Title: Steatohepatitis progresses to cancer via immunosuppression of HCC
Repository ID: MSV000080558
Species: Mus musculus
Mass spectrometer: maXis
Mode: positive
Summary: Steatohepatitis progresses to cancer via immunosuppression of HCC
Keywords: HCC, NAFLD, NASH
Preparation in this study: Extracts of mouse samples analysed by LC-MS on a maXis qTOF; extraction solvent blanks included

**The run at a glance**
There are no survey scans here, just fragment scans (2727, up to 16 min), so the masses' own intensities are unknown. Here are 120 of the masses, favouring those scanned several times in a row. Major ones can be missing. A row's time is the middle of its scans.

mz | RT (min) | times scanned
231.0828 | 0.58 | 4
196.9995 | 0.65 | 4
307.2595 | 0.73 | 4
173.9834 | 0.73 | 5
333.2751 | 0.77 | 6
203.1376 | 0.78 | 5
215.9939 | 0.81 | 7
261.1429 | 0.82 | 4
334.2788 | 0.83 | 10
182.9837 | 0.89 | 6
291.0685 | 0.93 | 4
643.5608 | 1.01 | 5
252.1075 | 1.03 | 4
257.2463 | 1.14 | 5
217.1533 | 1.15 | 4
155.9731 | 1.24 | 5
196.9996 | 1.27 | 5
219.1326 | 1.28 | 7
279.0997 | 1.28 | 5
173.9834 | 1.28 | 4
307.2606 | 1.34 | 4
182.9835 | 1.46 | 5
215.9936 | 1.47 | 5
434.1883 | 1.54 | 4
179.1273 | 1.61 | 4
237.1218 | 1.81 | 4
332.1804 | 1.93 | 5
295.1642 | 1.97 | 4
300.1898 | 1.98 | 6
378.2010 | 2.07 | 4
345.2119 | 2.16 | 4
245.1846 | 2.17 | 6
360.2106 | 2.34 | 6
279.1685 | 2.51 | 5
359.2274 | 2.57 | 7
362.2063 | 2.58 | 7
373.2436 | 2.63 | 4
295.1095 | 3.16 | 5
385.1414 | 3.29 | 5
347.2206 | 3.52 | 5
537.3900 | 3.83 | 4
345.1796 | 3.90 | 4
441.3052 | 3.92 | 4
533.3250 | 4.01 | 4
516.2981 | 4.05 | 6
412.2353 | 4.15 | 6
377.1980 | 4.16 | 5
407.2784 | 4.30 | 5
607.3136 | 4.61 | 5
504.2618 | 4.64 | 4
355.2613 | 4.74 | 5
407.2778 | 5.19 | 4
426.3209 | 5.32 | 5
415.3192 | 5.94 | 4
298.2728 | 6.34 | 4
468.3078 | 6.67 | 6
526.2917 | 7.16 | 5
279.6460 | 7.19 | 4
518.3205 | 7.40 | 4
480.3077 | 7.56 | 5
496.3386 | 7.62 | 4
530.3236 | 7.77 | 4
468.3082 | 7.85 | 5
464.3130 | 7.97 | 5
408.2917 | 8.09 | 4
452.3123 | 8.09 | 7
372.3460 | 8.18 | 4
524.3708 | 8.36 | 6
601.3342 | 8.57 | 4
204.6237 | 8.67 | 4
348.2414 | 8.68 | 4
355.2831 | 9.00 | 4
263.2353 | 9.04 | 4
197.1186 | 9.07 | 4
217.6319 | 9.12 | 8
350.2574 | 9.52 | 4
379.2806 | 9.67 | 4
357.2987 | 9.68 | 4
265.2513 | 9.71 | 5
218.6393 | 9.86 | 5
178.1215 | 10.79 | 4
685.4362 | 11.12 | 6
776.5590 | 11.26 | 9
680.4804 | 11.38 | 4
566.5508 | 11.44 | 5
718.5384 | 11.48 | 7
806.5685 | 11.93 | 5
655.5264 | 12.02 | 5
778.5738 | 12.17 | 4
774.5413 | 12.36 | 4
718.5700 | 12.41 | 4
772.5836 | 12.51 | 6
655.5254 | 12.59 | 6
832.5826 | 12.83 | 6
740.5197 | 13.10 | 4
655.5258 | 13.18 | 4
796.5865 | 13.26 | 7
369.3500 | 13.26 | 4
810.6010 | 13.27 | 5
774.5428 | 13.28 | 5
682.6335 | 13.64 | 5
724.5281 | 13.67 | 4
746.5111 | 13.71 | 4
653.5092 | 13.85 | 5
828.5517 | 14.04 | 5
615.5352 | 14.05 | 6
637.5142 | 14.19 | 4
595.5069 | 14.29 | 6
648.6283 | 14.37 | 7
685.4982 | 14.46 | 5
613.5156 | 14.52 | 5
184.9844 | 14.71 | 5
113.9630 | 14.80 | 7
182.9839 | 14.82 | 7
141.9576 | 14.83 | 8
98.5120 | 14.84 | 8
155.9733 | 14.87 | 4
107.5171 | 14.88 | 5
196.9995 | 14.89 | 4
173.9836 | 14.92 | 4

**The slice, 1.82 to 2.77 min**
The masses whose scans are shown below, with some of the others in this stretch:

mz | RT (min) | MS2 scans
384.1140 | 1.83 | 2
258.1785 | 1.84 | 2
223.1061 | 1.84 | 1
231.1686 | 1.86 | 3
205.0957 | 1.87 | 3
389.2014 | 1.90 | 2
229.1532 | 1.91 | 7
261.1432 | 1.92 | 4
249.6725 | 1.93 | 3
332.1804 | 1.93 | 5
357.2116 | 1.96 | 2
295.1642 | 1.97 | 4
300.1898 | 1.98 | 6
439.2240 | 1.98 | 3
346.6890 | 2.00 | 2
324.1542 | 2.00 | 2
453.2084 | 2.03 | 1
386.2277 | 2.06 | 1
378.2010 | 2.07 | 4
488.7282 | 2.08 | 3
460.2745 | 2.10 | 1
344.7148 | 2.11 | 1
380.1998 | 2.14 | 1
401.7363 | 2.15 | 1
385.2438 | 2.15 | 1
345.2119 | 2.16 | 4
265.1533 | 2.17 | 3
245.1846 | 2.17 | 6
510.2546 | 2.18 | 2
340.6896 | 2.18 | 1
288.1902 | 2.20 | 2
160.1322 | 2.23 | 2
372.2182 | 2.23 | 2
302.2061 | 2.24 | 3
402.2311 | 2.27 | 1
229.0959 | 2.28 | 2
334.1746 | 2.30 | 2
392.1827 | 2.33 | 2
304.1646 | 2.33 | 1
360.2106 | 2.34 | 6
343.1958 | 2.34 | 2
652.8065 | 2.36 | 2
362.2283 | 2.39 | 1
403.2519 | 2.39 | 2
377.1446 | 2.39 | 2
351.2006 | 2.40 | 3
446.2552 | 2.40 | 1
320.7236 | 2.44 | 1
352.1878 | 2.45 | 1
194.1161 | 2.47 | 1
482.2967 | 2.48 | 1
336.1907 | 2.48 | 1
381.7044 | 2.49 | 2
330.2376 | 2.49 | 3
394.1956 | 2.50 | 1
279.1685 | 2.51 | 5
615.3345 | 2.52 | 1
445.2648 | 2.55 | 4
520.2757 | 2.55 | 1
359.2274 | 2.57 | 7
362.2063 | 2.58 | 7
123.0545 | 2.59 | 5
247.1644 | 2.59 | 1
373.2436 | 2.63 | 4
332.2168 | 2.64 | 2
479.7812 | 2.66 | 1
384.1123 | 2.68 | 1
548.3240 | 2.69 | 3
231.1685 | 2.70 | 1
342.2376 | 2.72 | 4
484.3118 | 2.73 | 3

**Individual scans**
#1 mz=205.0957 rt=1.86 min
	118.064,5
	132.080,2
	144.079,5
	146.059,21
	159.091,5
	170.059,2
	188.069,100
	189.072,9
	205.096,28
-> Level 2: Tryptophan | C11H12N2O2 | [M+H]+ | NC(Cc1c[nH]c2ccccc12)C(=O)O Alternative with the same formula: O=C(O)CNCc1c[nH]c2ccccc12. Class: Organoheterocyclic compounds > Indoles and derivatives.
Peak assignments:
m/z 205.096 C11H13N2O2+ (precursor)
m/z 188.069 C11H10NO2+
m/z 170.059 C11H8NO+
m/z 159.091 C10H11N2+
m/z 146.059 C9H8NO+
m/z 144.079 C10H10N+
m/z 132.080 C9H10N+
m/z 118.064 C8H8N+

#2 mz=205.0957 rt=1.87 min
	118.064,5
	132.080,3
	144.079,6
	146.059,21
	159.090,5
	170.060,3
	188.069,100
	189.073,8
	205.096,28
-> Level 2: Tryptophan | C11H12N2O2 | [M+H]+ | NC(Cc1c[nH]c2ccccc12)C(=O)O Could also be O=C(O)CNCc1c[nH]c2ccccc12. Compound class: Organoheterocyclic compounds > Indoles and derivatives.
Peak assignments:
m/z 205.096 C11H13N2O2+ (precursor)
m/z 188.069 C11H10NO2+
m/z 170.060 C11H8NO+
m/z 159.090 C10H11N2+
m/z 146.059 C9H8NO+
m/z 144.079 C10H10N+
m/z 132.080 C9H10N+
m/z 118.064 C8H8N+

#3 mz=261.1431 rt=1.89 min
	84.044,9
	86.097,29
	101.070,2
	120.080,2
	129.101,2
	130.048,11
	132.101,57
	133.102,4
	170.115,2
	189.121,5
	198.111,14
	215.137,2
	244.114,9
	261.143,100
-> [M+H]+ of C11H20N2O5. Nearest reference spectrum gamma-Glutamylleucine, CC(C)CC(NC(=O)CCC(N)C(=O)O)C(=O)O; the fit is partial, so an isomer is as likely. Belongs to Organic acids and derivatives / Carboxylic acids and derivatives.
Peak assignments:
m/z 261.143 C11H21N2O5+ (precursor)
m/z 198.111 C10H16NO3+
m/z 132.101 C6H14NO2+
m/z 86.097 C5H12N+
m/z 84.044 C4H6NO+

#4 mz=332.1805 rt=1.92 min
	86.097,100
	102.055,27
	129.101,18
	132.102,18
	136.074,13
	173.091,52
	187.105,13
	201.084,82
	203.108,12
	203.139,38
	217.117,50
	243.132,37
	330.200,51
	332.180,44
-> Ion C14H26N3O6+, likely [M+H]+ of C14H25N3O6; structure open.
Peak assignments:
m/z 332.180 C14H26N3O6+ (precursor)
m/z 243.132 C11H19N2O4+
m/z 217.117 C9H17N2O4+
m/z 203.139 C9H19N2O3+
m/z 187.105 C8H15N2O3+
m/z 173.091 C7H13N2O3+
m/z 136.074 C8H10NO+
m/z 132.102 C6H14NO2+
m/z 129.101 C6H13N2O+
m/z 102.055 C4H8NO2+
m/z 86.097 C5H12N+
Structure candidates for C14H25N3O6 [M+H]+, most likely first:
Glu-Ala-Leu, CC(C)CC(NC(=O)C(C)NC(=O)C(N)CCC(=O)O)C(=O)O 0.07
Glu-Ala-Ile, CCC(C)C(NC(=O)C(C)NC(=O)C(N)CCC(=O)O)C(=O)O 0.04
other 0.89

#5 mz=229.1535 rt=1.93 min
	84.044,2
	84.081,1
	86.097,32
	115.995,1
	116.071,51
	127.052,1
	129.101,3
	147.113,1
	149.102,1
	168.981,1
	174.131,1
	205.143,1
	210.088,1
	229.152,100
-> Ion C11H21N2O3+, likely [M+H]+ of C11H20N2O3; structure open. Class: Carboxylic acids and derivatives.
Peak assignments:
m/z 229.152 C11H21N2O3+ (precursor)
m/z 129.101 C6H13N2O+
m/z 116.071 C5H10NO2+
m/z 86.097 C5H12N+
Structure candidates for C11H20N2O3 [M+H]+, most likely first:
H-Ile-Pro-OH, CCC(C)C(N)C(=O)N1CCCC1C(=O)O 0.18
Leucylproline, CC(C)CC(N)C(=O)N1CCCC1C(=O)O 0.14
other 0.68

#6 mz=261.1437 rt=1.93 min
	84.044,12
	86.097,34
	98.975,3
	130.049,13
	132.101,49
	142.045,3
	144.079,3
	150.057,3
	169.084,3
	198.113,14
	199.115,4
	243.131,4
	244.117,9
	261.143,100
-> Level 3: C11H20N2O5 | [M+H]+ | gamma-Glutamylleucine or isomer | C(C)(C)CC(NC(=O)CCC(N)C(=O)O)C(=O)O. Compound class: Carboxylic acids and derivatives.
Peak assignments:
m/z 261.143 C11H21N2O5+ (precursor)
m/z 244.117 C11H18NO5+
m/z 243.131 C11H19N2O4+
m/z 169.084 C9H13O3+
m/z 132.101 C6H14NO2+
m/z 130.049 C5H8NO3+
m/z 86.097 C5H12N+
m/z 84.044 C4H6NO+

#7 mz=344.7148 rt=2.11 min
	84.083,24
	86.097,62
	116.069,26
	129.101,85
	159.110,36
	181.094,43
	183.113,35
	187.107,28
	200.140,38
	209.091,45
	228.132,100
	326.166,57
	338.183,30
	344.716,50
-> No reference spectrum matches. No confident formula. Small ions: 116.069 C5H10NO2+, 86.097 C5H12N+. Commonly read as 86.097 (leucine or isoleucine immonium), though other structures fit.

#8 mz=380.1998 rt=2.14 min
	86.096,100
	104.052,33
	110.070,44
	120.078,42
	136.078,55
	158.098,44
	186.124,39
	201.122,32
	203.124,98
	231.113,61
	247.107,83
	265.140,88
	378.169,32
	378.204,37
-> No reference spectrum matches. Formula candidates: C19H30N3O3S+ 0.09. Small ions: 86.096 C5H12N+. Commonly read as 86.096 (leucine or isoleucine immonium), though other structures fit.

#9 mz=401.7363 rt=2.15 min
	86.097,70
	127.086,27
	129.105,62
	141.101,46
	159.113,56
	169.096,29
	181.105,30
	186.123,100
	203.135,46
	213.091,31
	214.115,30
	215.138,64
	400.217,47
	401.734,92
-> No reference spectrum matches. No confident formula. Small ions: 86.097 C5H12N+. Commonly read as 86.097 (leucine or isoleucine immonium), though other structures fit.

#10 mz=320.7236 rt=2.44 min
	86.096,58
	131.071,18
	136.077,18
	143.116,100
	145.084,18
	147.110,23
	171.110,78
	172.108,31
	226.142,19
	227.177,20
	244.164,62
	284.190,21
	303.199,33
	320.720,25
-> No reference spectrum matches. No confident formula. Small ions: 86.096 C5H12N+. Commonly read as 86.096 (leucine or isoleucine immonium), though other structures fit.

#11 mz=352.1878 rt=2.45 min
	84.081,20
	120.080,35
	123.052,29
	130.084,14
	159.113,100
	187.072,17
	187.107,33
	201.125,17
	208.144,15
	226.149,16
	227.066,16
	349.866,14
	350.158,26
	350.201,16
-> Ion formula probably C17H26N3O5+. This scan alone may not settle the call.

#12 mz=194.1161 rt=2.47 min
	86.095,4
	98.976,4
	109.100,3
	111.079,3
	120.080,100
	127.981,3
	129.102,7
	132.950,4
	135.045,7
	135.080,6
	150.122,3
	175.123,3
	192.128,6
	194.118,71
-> Ion C11H16NO2+, likely [M+H]+ of C11H15NO2; structure open. This scan alone may not settle the call.
Peak assignments:
m/z 194.118 C11H16NO2+ (precursor)
m/z 135.080 C9H11O+
m/z 120.080 C8H10N+
m/z 86.095 C5H12N+

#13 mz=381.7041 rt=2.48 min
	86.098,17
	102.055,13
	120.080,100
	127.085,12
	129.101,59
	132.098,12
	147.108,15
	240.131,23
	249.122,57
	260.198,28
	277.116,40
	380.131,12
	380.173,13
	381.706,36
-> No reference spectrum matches. No confident formula. Small ions: 120.080 C8H10N+, 102.055 C4H8NO2+. Commonly read as 120.080 (phenylalanine immonium), though other structures fit.

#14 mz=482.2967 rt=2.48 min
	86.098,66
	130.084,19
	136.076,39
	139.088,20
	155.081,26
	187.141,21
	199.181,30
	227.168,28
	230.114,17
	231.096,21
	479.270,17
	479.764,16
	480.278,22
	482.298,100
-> Ion C23H40N5O6+, likely [M+H]+ of C23H39N5O6; structure open. Class: Polypeptides. This scan alone may not settle the call.
Peak assignments:
m/z 482.298 C23H40N5O6+ (precursor)
m/z 231.096 C9H15N2O5+
m/z 199.181 C11H23N2O+
m/z 155.081 C7H11N2O2+
m/z 136.076 C8H10NO+

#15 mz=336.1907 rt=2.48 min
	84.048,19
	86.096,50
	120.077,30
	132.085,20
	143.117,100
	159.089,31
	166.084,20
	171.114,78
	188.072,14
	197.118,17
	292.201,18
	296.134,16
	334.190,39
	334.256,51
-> Ion formula probably C17H26N3O4+.

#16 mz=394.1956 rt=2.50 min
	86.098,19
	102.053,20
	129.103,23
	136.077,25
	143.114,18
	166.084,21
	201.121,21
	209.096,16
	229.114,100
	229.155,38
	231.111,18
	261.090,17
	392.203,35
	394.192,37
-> Ion formula probably C19H28N3O6+. This scan alone may not settle the call.

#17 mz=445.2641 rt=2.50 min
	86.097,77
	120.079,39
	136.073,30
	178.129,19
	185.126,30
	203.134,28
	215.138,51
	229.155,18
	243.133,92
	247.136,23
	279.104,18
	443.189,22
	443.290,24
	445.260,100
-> Ion C20H37N4O7+, likely [M+H]+ of C20H36N4O7; structure open. This scan alone may not settle the call.
Peak assignments:
m/z 445.260 C20H37N4O7+ (precursor)
m/z 243.133 C11H19N2O4+
m/z 229.155 C11H21N2O3+
m/z 215.138 C10H19N2O3+
m/z 86.097 C5H12N+

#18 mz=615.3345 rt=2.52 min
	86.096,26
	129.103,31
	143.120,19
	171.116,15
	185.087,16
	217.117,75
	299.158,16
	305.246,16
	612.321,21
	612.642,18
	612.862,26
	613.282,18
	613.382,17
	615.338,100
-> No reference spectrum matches. No confident formula. Small ions: 129.103 C6H13N2O+, 86.096 C5H12N+. Commonly read as 86.096 (leucine or isoleucine immonium), though other structures fit.

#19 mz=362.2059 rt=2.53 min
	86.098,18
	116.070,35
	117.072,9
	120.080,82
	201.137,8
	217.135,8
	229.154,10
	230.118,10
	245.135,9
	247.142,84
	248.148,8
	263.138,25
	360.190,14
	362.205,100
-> Tentatively Val-Phe-Pro, CC(C)C(N)C(=O)NC(Cc1ccccc1)C(=O)N1CCCC1C(=O)O or a related isomer (C19H27N3O4, [M+H]+). Class: Carboxylic acids and derivatives.
Peak assignments:
m/z 362.205 C19H28N3O4+ (precursor)
m/z 263.138 C14H19N2O3+
m/z 247.142 C14H19N2O2+
m/z 230.118 C14H16NO2+
m/z 229.154 C11H21N2O3+
m/z 201.137 C13H17N2+
m/z 120.080 C8H10N+
m/z 116.070 C5H10NO2+

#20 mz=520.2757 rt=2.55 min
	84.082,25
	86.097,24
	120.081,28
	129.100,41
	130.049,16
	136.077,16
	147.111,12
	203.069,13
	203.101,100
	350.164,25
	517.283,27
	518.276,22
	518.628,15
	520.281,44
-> Ion C25H38N5O7+, likely [M+H]+ of C25H37N5O7; structure open. Class: Polypeptides. This scan alone may not settle the call.
Peak assignments:
m/z 350.164 C12H24N5O7+
m/z 203.101 C8H15N2O4+
m/z 203.069 C12H11O3+
m/z 147.111 C6H15N2O2+
m/z 130.049 C5H8NO3+
m/z 120.081 C8H10N+
m/z 86.097 C5H12N+
m/z 84.082 C5H10N+

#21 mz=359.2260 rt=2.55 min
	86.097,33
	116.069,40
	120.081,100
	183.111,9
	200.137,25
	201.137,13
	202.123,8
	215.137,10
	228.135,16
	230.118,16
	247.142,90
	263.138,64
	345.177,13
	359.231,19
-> Ion formula probably C16H31N4O5+.
Peak assignments:
m/z 359.231 C16H31N4O5+ (precursor)
m/z 263.138 C14H19N2O3+
m/z 247.142 C14H19N2O2+
m/z 230.118 C14H16NO2+
m/z 215.137 C10H19N2O3+
m/z 202.123 C13H16NO+
m/z 201.137 C13H17N2+
m/z 200.137 C9H18N3O2+
m/z 183.111 C9H15N2O2+
m/z 120.081 C8H10N+

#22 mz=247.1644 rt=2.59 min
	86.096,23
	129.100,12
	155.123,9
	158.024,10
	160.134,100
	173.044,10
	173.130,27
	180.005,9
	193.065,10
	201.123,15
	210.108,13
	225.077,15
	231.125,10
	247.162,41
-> Ion C11H23N2O4+, likely [M+H]+ of C11H22N2O4; structure open.

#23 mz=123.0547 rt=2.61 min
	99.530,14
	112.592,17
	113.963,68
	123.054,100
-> Ion formula probably C6H7N2O+. This scan alone may not settle the call.

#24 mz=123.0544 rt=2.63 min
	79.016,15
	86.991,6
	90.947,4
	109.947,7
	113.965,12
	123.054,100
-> Ion formula probably C6H7N2O+.

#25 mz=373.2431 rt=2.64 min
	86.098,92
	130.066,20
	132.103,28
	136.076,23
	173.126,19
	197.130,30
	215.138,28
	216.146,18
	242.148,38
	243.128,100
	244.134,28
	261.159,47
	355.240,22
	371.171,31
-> The ion is C17H33N4O5+. This scan alone may not settle the call.

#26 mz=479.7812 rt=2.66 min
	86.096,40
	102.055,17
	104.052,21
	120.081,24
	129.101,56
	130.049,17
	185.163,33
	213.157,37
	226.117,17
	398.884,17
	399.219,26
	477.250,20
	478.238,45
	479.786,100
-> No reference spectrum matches. No confident formula. Small ions: 120.081 C8H10N+, 102.055 C4H8NO2+, 86.096 C5H12N+. Commonly read as 120.081 (phenylalanine immonium), 86.096 (leucine or isoleucine immonium), though other structures fit.

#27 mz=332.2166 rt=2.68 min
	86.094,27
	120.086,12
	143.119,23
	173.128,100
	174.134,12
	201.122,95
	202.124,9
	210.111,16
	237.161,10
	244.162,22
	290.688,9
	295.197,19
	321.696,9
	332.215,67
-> Ion formula probably C15H30N3O5+.
Peak assignments:
m/z 332.215 C15H30N3O5+ (precursor)
m/z 201.122 C9H17N2O3+
m/z 173.128 C8H17N2O2+
Structure candidates for C15H29N3O5 [M+H]+, most likely first:
Ser-Leu-Leu, CC(C)CC(NC(=O)C(CC(C)C)NC(=O)C(N)CO)C(=O)O 0.14
Ser-Ile-Leu, CCC(C)C(NC(=O)C(N)CO)C(=O)NC(CC(C)C)C(=O)O 0.09
Thr-Val-Leu, CC(C)CC(NC(=O)C(NC(=O)C(N)C(C)O)C(C)C)C(=O)O 0.09
Ser-Leu-Ile, CCC(C)C(NC(=O)C(CC(C)C)NC(=O)C(N)CO)C(=O)O 0.06
Ser-Ile-Ile, CCC(C)C(NC(=O)C(NC(=O)C(N)CO)C(C)CC)C(=O)O 0.06
other 0.56

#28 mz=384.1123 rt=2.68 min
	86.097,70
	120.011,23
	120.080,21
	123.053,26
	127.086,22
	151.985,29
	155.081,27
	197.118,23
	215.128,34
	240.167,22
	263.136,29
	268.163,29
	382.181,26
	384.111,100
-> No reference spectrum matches. No confident formula. Small ions: 120.080 C8H10N+, 86.097 C5H12N+. Commonly read as 120.080 (phenylalanine immonium), 86.097 (leucine or isoleucine immonium), though other structures fit.

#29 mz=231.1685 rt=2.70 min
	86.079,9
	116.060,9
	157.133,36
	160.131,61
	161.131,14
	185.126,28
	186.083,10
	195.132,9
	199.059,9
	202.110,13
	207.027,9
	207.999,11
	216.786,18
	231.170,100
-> The ion is C11H23N2O3+. This scan alone may not settle the call.

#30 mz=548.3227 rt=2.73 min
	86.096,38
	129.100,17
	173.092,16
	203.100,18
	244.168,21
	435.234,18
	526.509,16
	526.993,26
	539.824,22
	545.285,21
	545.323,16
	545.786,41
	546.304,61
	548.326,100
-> Ion formula probably C27H50NO8S+. The call may need more than this one scan.

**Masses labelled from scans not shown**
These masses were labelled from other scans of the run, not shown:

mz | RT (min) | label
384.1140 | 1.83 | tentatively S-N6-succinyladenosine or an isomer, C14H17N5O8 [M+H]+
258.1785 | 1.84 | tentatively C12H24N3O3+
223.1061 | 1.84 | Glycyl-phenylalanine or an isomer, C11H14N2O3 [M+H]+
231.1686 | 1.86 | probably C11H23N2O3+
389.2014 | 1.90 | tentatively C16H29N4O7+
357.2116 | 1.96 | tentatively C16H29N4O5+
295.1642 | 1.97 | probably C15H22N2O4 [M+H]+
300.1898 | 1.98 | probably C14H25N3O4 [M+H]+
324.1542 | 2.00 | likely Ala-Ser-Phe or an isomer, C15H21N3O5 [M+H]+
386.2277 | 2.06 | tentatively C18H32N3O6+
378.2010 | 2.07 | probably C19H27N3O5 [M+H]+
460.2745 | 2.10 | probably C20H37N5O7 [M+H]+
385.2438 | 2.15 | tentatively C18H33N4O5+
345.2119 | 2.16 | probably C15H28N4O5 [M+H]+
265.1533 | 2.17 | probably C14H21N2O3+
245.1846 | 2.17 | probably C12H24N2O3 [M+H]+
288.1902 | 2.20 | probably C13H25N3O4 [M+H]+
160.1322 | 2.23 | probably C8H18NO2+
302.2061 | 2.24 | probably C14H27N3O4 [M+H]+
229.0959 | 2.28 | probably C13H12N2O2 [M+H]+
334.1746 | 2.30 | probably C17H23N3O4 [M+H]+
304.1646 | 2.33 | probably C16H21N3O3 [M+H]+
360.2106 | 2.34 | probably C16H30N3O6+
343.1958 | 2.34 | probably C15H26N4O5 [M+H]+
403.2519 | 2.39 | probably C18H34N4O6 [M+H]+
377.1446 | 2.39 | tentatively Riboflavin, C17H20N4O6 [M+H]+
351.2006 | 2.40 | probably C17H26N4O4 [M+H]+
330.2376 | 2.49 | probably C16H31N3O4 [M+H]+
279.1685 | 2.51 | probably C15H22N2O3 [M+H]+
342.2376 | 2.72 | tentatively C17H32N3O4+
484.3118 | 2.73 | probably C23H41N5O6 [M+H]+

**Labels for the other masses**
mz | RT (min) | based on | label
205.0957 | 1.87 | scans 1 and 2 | putatively Tryptophan or an isomer, C11H12N2O2 [M+H]+
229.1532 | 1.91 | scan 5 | probably C11H20N2O3 [M+H]+
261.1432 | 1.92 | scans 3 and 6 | tentatively gamma-Glutamylleucine or an isomer, C11H20N2O5 [M+H]+
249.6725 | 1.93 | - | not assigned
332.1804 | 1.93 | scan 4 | probably C14H25N3O6 [M+H]+
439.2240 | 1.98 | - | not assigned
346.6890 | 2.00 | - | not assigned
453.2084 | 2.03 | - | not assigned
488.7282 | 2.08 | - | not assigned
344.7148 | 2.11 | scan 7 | not assigned
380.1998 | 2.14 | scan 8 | not assigned
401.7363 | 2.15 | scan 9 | not assigned
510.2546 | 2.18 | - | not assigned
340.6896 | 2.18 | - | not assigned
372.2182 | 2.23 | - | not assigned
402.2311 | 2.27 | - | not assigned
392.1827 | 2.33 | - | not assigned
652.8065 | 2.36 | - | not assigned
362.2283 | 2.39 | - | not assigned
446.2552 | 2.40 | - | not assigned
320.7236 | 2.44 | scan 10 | not assigned
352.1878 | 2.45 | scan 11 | tentatively C17H26N3O5+
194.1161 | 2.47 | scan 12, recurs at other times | probably C11H15NO2 [M+H]+ (perhaps background, or a peak's tail)
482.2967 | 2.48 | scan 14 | probably C23H39N5O6 [M+H]+
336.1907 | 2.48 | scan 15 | tentatively C17H26N3O4+
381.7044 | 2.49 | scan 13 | not assigned
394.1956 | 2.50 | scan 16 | tentatively C19H28N3O6+
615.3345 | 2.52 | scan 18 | not assigned
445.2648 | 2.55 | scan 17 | probably C20H36N4O7 [M+H]+
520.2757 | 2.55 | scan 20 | probably C25H37N5O7 [M+H]+
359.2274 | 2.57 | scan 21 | tentatively C16H31N4O5+
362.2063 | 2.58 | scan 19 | tentatively Val-Phe-Pro or an isomer, C19H27N3O4 [M+H]+
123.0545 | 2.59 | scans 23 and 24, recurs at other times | tentatively C6H7N2O+ (perhaps background, or a peak's tail)
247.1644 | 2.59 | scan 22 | probably C11H22N2O4 [M+H]+
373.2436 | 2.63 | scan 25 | probably C17H33N4O5+
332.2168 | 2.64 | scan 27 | tentatively C15H30N3O5+
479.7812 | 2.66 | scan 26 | not assigned
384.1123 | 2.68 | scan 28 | not assigned
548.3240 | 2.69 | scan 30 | tentatively C27H50NO8S+
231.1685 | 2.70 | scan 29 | probably C11H23N2O3+